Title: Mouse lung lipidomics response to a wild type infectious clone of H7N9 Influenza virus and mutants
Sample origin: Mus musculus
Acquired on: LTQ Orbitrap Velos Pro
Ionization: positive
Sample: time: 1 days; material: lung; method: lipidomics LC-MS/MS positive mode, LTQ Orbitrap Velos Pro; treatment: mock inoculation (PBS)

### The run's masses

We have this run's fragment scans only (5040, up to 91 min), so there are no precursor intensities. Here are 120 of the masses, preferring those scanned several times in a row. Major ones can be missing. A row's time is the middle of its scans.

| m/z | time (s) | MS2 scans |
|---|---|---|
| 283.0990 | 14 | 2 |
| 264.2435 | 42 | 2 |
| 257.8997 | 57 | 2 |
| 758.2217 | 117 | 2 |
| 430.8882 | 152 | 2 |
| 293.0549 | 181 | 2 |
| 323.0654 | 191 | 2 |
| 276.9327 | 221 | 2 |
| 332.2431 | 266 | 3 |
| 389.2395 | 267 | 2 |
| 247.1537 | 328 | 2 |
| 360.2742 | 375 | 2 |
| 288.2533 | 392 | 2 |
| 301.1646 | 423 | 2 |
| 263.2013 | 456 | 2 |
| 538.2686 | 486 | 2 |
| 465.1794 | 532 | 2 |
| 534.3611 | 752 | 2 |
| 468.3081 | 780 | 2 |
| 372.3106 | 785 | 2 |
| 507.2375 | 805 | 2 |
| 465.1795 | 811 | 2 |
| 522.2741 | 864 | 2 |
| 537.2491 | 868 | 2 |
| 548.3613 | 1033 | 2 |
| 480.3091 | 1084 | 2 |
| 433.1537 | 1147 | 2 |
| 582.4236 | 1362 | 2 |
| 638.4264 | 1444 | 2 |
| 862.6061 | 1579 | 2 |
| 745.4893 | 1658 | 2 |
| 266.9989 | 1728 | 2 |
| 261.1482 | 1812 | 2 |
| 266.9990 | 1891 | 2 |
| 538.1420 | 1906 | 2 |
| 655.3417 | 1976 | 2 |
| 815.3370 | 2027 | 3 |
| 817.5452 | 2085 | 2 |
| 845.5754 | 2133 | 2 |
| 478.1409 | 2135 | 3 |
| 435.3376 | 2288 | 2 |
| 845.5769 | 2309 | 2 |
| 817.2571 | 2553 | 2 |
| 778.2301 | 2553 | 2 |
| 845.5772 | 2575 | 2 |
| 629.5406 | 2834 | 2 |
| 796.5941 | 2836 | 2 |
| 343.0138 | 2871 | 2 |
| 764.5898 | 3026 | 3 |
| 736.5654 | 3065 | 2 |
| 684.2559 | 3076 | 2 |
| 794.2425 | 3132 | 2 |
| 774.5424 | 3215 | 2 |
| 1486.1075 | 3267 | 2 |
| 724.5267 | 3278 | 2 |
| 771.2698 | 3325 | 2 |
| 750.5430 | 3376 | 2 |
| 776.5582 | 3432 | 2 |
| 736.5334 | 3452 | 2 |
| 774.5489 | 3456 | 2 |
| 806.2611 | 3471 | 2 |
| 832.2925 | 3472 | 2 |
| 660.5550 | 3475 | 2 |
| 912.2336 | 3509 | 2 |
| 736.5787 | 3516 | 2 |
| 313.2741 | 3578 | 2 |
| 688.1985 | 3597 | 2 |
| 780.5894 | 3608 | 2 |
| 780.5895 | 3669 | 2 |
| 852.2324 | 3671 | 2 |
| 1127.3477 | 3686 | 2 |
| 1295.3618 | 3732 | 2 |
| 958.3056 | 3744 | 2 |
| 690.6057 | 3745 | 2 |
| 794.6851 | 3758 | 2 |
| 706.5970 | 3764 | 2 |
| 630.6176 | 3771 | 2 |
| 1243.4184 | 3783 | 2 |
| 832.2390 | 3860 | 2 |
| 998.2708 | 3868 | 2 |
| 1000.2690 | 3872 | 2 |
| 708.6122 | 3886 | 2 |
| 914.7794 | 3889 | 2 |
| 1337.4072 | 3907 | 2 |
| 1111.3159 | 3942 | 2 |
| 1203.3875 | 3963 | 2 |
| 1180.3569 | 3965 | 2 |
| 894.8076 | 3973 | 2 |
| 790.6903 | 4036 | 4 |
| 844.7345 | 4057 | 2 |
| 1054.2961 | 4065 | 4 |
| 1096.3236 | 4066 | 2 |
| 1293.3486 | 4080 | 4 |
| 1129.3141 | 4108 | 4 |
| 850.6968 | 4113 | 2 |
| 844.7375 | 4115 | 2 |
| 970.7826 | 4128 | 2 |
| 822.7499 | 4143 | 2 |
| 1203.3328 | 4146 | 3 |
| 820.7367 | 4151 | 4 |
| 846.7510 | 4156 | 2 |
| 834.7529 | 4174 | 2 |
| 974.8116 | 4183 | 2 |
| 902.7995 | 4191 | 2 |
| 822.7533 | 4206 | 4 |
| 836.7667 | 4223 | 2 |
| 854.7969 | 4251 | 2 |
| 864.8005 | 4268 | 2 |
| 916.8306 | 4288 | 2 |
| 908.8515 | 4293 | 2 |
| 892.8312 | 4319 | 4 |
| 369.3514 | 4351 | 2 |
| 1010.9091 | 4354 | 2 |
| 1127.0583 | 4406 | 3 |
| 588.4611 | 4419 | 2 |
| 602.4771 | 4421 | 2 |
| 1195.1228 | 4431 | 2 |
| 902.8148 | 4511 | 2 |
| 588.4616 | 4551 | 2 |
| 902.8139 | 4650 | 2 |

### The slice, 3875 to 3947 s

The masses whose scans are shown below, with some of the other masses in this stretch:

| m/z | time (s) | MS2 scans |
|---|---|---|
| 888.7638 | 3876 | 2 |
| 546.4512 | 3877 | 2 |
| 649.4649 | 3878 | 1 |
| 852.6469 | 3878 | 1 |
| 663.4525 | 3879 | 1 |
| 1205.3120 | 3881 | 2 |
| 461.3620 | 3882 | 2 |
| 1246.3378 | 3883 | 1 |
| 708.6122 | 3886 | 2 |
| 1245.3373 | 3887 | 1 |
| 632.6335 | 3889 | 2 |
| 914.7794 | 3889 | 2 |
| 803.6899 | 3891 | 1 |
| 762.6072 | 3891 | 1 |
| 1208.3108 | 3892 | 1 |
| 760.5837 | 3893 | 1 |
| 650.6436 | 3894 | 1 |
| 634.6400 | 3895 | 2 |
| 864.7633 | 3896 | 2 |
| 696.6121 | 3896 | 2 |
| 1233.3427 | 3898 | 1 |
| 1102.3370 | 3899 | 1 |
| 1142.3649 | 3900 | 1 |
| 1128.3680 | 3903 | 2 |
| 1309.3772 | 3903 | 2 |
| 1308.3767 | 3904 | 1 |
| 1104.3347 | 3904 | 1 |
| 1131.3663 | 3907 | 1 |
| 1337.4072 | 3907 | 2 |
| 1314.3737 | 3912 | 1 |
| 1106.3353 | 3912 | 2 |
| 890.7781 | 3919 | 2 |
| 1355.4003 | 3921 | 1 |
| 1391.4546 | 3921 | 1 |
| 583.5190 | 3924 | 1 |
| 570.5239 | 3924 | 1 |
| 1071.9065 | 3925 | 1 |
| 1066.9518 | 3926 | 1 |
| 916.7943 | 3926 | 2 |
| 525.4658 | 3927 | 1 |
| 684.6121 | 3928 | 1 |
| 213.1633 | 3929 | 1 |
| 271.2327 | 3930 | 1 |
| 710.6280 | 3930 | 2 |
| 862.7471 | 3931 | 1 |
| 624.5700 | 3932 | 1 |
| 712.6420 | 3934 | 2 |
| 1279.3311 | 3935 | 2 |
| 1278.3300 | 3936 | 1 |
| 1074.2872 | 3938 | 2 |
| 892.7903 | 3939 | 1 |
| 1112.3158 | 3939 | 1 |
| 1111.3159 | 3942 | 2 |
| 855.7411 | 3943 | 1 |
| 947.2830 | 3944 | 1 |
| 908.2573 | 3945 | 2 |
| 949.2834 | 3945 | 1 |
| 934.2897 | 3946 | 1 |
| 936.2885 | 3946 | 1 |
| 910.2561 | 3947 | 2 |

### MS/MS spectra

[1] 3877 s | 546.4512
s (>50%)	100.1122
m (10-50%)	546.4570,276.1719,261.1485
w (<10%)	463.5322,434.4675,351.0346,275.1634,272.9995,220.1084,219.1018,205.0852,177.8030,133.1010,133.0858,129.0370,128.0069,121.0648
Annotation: Ion formula probably C34H60NO4+. This scan alone may not settle the call. (p = 0.63).
Peaks: 546.4570 C34H60NO4+ precursor | 276.1719 C17H24O3+• | 261.1485 C16H21O3+ | 100.1122 C6H14N+

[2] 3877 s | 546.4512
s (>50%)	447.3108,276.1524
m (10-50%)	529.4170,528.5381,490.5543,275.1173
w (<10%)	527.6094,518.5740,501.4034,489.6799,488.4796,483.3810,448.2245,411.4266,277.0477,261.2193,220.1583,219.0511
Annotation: The ion is C34H60NO4+. This scan alone may not settle the call.

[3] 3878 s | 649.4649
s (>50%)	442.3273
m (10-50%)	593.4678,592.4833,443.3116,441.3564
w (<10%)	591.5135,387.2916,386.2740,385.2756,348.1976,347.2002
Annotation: Ion formula probably C42H64O3P+. What was isolated is the M+2 isotope of that ion.

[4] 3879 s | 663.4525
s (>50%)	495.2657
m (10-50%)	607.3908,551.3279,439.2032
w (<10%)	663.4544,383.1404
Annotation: [M+H]+ of Tris(2,4-di-tert-butylphenyl)phosphate (C42H63O4P); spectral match. CC(C)(C)c1ccc(OP(=O)(Oc2ccc(C(C)(C)C)cc2C(C)(C)C)Oc2ccc(C(C)(C)C)cc2C(C)(C)C)c(C(C)(C)C)c1. (Organic acids and derivatives / Organic phosphoric acids and derivatives).
Peaks: 663.4544 C42H64O4P+ precursor | 607.3908 C38H56O4P+ loss of C4H8 | 551.3279 C34H48O4P+ loss of C8H16 | 495.2657 C30H40O4P+ loss of C12H24 | 439.2032 C26H32O4P+ | 383.1404 C22H24O4P+

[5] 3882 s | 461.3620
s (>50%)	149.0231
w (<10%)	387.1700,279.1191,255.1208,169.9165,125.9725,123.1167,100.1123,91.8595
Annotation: Likely formula C29H48O4 ([M+H]+, ion C29H49O4+). (p = 0.92). Likely class: Benzene and substituted derivatives.
Structure candidates for C29H48O4 [M+H]+, most likely first: 16% 1-O-decyl 2-O-undecyl benzene-1,2-dicarboxylate, CCCCCCCCCCCOC(=O)c1ccccc1C(=O)OCCCCCCCCCC | 10% 2-henicosoxycarbonylbenzoic acid, CCCCCCCCCCCCCCCCCCCCCOC(=O)c1ccccc1C(=O)O | 3% 2-O-heptan-2-yl 1-O-tetradecyl benzene-1,2-dicarboxylate, CCCCCCCCCCCCCCOC(=O)c1ccccc1C(=O)OC(C)CCCCC | 71% not listed
Peaks: 149.0231 C8H5O3+

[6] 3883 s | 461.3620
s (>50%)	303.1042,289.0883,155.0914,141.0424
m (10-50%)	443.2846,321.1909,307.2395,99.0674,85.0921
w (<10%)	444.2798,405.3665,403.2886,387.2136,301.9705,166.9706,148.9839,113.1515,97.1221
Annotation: The ion is C29H49O4+. This scan alone may not settle the call. Much of the strong signal is not assigned to this ion.

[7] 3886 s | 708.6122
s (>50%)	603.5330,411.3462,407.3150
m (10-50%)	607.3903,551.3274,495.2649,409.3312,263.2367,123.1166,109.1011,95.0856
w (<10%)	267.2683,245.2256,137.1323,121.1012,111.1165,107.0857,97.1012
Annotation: Likely formula C43H78O6 ([M+NH4]+, ion C43H82NO6+). (p = 0.98). Likely class: Glycerolipids.
Peaks: 603.5330 C39H71O4+ loss of C4H11NO2 | 411.3462 C25H47O4+ | 409.3312 C25H45O4+ | 407.3150 C25H43O4+ | 267.2683 C18H35O+ | 263.2367 C18H31O+ | 245.2256 C18H29+ | 137.1323 C10H17+ | 123.1166 C9H15+ | 121.1012 C9H13+ | 111.1165 C8H15+ | 109.1011 C8H13+ | 107.0857 C8H11+ | 97.1012 C7H13+ | 95.0856 C7H11+

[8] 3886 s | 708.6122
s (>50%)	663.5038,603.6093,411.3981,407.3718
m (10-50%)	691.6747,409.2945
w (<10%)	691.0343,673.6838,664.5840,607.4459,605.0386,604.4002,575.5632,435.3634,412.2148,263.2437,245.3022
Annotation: The ion is C43H82NO6+. This scan alone may not settle the call.

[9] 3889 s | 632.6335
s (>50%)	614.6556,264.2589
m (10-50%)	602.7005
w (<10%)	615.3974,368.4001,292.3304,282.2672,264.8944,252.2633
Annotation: The ion is C42H82NO2+. This scan alone may not settle the call. Much of the strong signal is not assigned to this ion.

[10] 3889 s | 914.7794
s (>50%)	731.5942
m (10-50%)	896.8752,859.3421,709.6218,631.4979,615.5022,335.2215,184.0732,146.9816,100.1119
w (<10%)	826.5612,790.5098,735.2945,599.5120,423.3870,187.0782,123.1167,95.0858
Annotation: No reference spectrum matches. No confident formula. Fragments with one fitting formula: 123.1167 C9H15+, 100.1119 C6H14N+, 95.0858 C7H11+.

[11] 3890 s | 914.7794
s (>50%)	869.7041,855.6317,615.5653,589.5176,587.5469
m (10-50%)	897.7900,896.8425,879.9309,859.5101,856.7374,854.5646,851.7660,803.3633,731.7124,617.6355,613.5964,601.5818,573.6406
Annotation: Ion formula probably C57H104NO7+.

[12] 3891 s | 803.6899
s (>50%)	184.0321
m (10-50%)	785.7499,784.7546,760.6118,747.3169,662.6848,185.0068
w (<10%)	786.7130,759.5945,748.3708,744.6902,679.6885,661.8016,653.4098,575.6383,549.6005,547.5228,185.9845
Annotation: A weak lead: SM 41:1;O2, C46H94N2O6P, [M]+. What was isolated is the M+2 isotope of that ion. (p = 0.62)

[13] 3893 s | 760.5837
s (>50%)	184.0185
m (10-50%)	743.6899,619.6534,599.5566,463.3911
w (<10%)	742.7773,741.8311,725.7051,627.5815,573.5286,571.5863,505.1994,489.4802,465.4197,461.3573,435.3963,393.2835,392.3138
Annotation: Ion formula probably C42H83NO8P+. Much of the strong signal is not assigned to this ion.

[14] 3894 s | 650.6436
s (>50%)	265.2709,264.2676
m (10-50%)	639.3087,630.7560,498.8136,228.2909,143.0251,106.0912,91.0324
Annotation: Likely the lipid Cer 42:1;O2 (C42H83NO3, [M+H]+). Much of the strong signal is not assigned to this ion.

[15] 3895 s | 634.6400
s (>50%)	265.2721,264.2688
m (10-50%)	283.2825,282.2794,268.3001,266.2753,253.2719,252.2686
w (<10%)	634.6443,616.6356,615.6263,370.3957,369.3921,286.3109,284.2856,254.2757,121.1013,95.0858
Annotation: Ion formula probably C42H82NO2+. What was isolated is the M+2 isotope of that ion.

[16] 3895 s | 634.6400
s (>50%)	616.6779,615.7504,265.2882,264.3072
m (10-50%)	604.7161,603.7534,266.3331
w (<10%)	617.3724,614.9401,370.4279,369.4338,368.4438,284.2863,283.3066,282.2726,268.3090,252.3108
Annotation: Likely inorganic or metal-containing ion. (p = 0.80)

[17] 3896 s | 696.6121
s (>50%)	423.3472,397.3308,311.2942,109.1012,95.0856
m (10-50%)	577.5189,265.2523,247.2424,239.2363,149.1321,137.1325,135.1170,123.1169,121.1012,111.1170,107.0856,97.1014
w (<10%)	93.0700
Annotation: Likely formula C42H78O6 ([M+NH4]+, ion C42H82NO6+). (p = 0.96). Likely class: Glycerolipids.
Peaks: 577.5189 C37H69O4+ loss of C5H13NO2 | 423.3472 C26H47O4+ | 397.3308 C24H45O4+ | 311.2942 C20H39O2+ | 265.2523 C18H33O+ | 247.2424 C18H31+ | 239.2363 C16H31O+ | 149.1321 C11H17+ | 137.1325 C10H17+ | 135.1170 C10H15+ | 123.1169 C9H15+ | 121.1012 C9H13+ | 111.1170 C8H15+ | 109.1012 C8H13+ | 107.0856 C8H11+ | 97.1014 C7H13+ | 95.0856 C7H11+ | 93.0700 C7H9+

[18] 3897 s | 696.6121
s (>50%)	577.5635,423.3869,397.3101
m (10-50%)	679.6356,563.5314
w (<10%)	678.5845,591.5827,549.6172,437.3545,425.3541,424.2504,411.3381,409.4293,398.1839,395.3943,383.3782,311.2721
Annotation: The ion is C42H82NO6+. This scan alone may not settle the call.

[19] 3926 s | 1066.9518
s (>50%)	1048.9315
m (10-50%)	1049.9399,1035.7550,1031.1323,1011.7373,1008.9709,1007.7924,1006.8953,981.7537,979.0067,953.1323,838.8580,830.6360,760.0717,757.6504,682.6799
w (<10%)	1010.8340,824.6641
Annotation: The ion is C72H124NO4+. Another ion of the same compound would help confirm this.

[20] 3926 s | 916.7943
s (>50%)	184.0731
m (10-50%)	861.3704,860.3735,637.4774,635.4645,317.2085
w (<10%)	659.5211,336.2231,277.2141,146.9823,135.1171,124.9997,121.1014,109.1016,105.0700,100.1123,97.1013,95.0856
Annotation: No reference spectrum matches. No confident formula. Fragments with one fitting formula: 121.1014 C9H13+, 100.1123 C6H14N+, 95.0856 C7H11+.

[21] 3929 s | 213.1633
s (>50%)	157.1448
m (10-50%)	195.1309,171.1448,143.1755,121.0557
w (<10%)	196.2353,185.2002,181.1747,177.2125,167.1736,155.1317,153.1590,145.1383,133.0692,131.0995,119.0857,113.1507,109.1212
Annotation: The ion is C16H21+. This scan alone may not settle the call. Much of the strong signal is not assigned to this ion.

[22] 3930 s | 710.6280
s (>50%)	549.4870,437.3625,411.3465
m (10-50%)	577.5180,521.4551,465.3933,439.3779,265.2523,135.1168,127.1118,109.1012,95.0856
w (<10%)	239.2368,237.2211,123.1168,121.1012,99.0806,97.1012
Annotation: triacylglycerol; TG 40:1; C43H80O6; [M+NH4]+.
Peaks: 577.5180 C37H69O4+ loss of C6H15NO2 | 549.4870 C35H65O4+ loss of C8H19NO2 | 521.4551 C33H61O4+ loss of C10H23NO2 | 465.3933 C29H53O4+ | 439.3779 C27H51O4+ | 437.3625 C27H49O4+ | 411.3465 C25H47O4+ | 265.2523 C18H33O+ | 239.2368 C16H31O+ | 237.2211 C16H29O+ | 135.1168 C10H15+ | 127.1118 C8H15O+ | 123.1168 C9H15+ | 121.1012 C9H13+ | 109.1012 C8H13+ | 99.0806 C6H11O+ | 97.1012 C7H13+ | 95.0856 C7H11+

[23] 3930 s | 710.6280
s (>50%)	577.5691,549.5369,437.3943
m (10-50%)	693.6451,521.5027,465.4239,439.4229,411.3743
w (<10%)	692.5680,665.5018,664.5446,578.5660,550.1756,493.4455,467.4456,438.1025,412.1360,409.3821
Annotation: Ion formula probably C43H84NO6+. This scan alone may not settle the call.

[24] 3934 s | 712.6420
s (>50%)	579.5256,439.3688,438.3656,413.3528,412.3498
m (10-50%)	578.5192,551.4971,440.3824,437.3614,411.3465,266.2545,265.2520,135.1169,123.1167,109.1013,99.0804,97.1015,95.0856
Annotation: Ion formula probably C43H86NO6+.

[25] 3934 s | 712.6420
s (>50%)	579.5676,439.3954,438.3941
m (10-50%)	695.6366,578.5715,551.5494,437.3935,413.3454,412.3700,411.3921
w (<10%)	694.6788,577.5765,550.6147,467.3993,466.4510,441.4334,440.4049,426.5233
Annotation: Ion formula probably C43H86NO6+. This scan alone may not settle the call.

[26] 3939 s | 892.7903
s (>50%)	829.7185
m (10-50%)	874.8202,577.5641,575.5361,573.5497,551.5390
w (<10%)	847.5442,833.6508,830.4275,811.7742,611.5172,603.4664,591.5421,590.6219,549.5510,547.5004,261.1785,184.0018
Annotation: Ion formula probably C55H106NO7+. Another ion of the same compound would help confirm this.

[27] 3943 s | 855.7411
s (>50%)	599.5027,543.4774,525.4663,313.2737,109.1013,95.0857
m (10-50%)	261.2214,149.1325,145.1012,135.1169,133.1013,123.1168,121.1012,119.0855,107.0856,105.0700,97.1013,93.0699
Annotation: Likely formula C55H98O6 ([M+H]+, ion C55H99O6+). (p = 0.90). Likely class: Glycerolipids.
Peaks: 599.5027 C39H67O4+ | 543.4774 C36H63O3+ | 525.4663 C36H61O2+ | 313.2737 C19H37O3+ | 261.2214 C18H29O+ | 149.1325 C11H17+ | 145.1012 C11H13+ | 135.1169 C10H15+ | 133.1013 C10H13+ | 123.1168 C9H15+ | 121.1012 C9H13+ | 119.0855 C9H11+ | 109.1013 C8H13+ | 107.0856 C8H11+ | 105.0700 C8H9+ | 97.1013 C7H13+ | 95.0857 C7H11+ | 93.0699 C7H9+

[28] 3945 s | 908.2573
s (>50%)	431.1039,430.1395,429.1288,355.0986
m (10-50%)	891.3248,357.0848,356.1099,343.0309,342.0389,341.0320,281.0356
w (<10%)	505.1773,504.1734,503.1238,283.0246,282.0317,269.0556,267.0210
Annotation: Likely siloxane background ion. This scan alone may not settle the call. (p = 0.93)

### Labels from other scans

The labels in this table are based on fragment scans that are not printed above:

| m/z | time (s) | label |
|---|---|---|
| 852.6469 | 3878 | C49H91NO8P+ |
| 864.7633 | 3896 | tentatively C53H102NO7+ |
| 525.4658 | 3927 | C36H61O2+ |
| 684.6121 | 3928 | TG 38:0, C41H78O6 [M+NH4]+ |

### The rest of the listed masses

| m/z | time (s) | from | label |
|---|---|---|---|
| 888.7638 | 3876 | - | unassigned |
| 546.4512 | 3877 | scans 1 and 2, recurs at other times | tentatively C34H60NO4+ (perhaps background, or a peak's tail) |
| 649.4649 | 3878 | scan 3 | perhaps an isotope peak of C42H64O3P+ |
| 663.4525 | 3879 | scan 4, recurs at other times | putatively Tris(2,4-di-tert-butylphenyl)phosphate, C42H63O4P [M+H]+, usually a lab contaminant (perhaps background, or a peak's tail) |
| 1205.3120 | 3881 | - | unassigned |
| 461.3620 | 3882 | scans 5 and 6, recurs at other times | probably C29H48O4 [M+H]+ (perhaps background, or a peak's tail) |
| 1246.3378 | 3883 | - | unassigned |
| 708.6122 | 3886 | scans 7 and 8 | probably C43H78O6 [M+NH4]+ |
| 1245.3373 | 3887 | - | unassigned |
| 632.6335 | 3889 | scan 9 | probably C42H82NO2+ (the spectrum may be mixed) |
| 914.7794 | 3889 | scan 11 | tentatively C57H104NO7+ |
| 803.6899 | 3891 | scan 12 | perhaps an isotope peak of C46H94N2O6P+ |
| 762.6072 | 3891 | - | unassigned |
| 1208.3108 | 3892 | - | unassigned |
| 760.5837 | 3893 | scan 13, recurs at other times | tentatively C42H83NO8P+ (the spectrum may be mixed) (perhaps background, or a peak's tail) |
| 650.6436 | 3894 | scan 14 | likely Cer 42:1;O2, C42H83NO3 [M+H]+ (the spectrum may be mixed) |
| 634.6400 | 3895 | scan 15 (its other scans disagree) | perhaps an isotope peak of C42H82NO2+ |
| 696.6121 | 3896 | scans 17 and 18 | probably C42H78O6 [M+NH4]+ |
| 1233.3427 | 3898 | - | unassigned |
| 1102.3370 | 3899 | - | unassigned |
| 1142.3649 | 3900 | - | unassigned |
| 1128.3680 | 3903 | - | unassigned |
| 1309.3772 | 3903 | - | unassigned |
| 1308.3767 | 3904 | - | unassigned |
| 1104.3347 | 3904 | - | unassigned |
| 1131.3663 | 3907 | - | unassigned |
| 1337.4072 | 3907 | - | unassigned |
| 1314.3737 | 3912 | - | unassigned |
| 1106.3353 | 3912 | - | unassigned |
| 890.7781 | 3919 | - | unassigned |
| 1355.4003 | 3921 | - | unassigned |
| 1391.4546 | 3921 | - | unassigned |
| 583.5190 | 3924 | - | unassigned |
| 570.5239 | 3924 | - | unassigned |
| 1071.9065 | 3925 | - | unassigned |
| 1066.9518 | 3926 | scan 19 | probably C72H124NO4+ |
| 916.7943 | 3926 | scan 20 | unassigned |
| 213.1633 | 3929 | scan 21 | probably C16H21+ (the spectrum may be mixed) |
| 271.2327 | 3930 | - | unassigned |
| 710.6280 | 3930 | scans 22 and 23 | TG 40:1, C43H80O6 [M+NH4]+ |
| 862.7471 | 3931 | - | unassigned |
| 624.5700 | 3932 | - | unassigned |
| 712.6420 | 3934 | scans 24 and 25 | tentatively C43H86NO6+ |
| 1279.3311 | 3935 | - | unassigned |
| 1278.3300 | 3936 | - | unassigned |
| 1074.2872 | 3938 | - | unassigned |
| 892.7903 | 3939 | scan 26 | tentatively C55H106NO7+ |
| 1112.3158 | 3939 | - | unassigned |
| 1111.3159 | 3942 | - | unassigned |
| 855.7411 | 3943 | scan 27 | probably C55H98O6 [M+H]+ |
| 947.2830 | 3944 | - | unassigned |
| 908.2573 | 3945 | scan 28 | probably a siloxane background ion |
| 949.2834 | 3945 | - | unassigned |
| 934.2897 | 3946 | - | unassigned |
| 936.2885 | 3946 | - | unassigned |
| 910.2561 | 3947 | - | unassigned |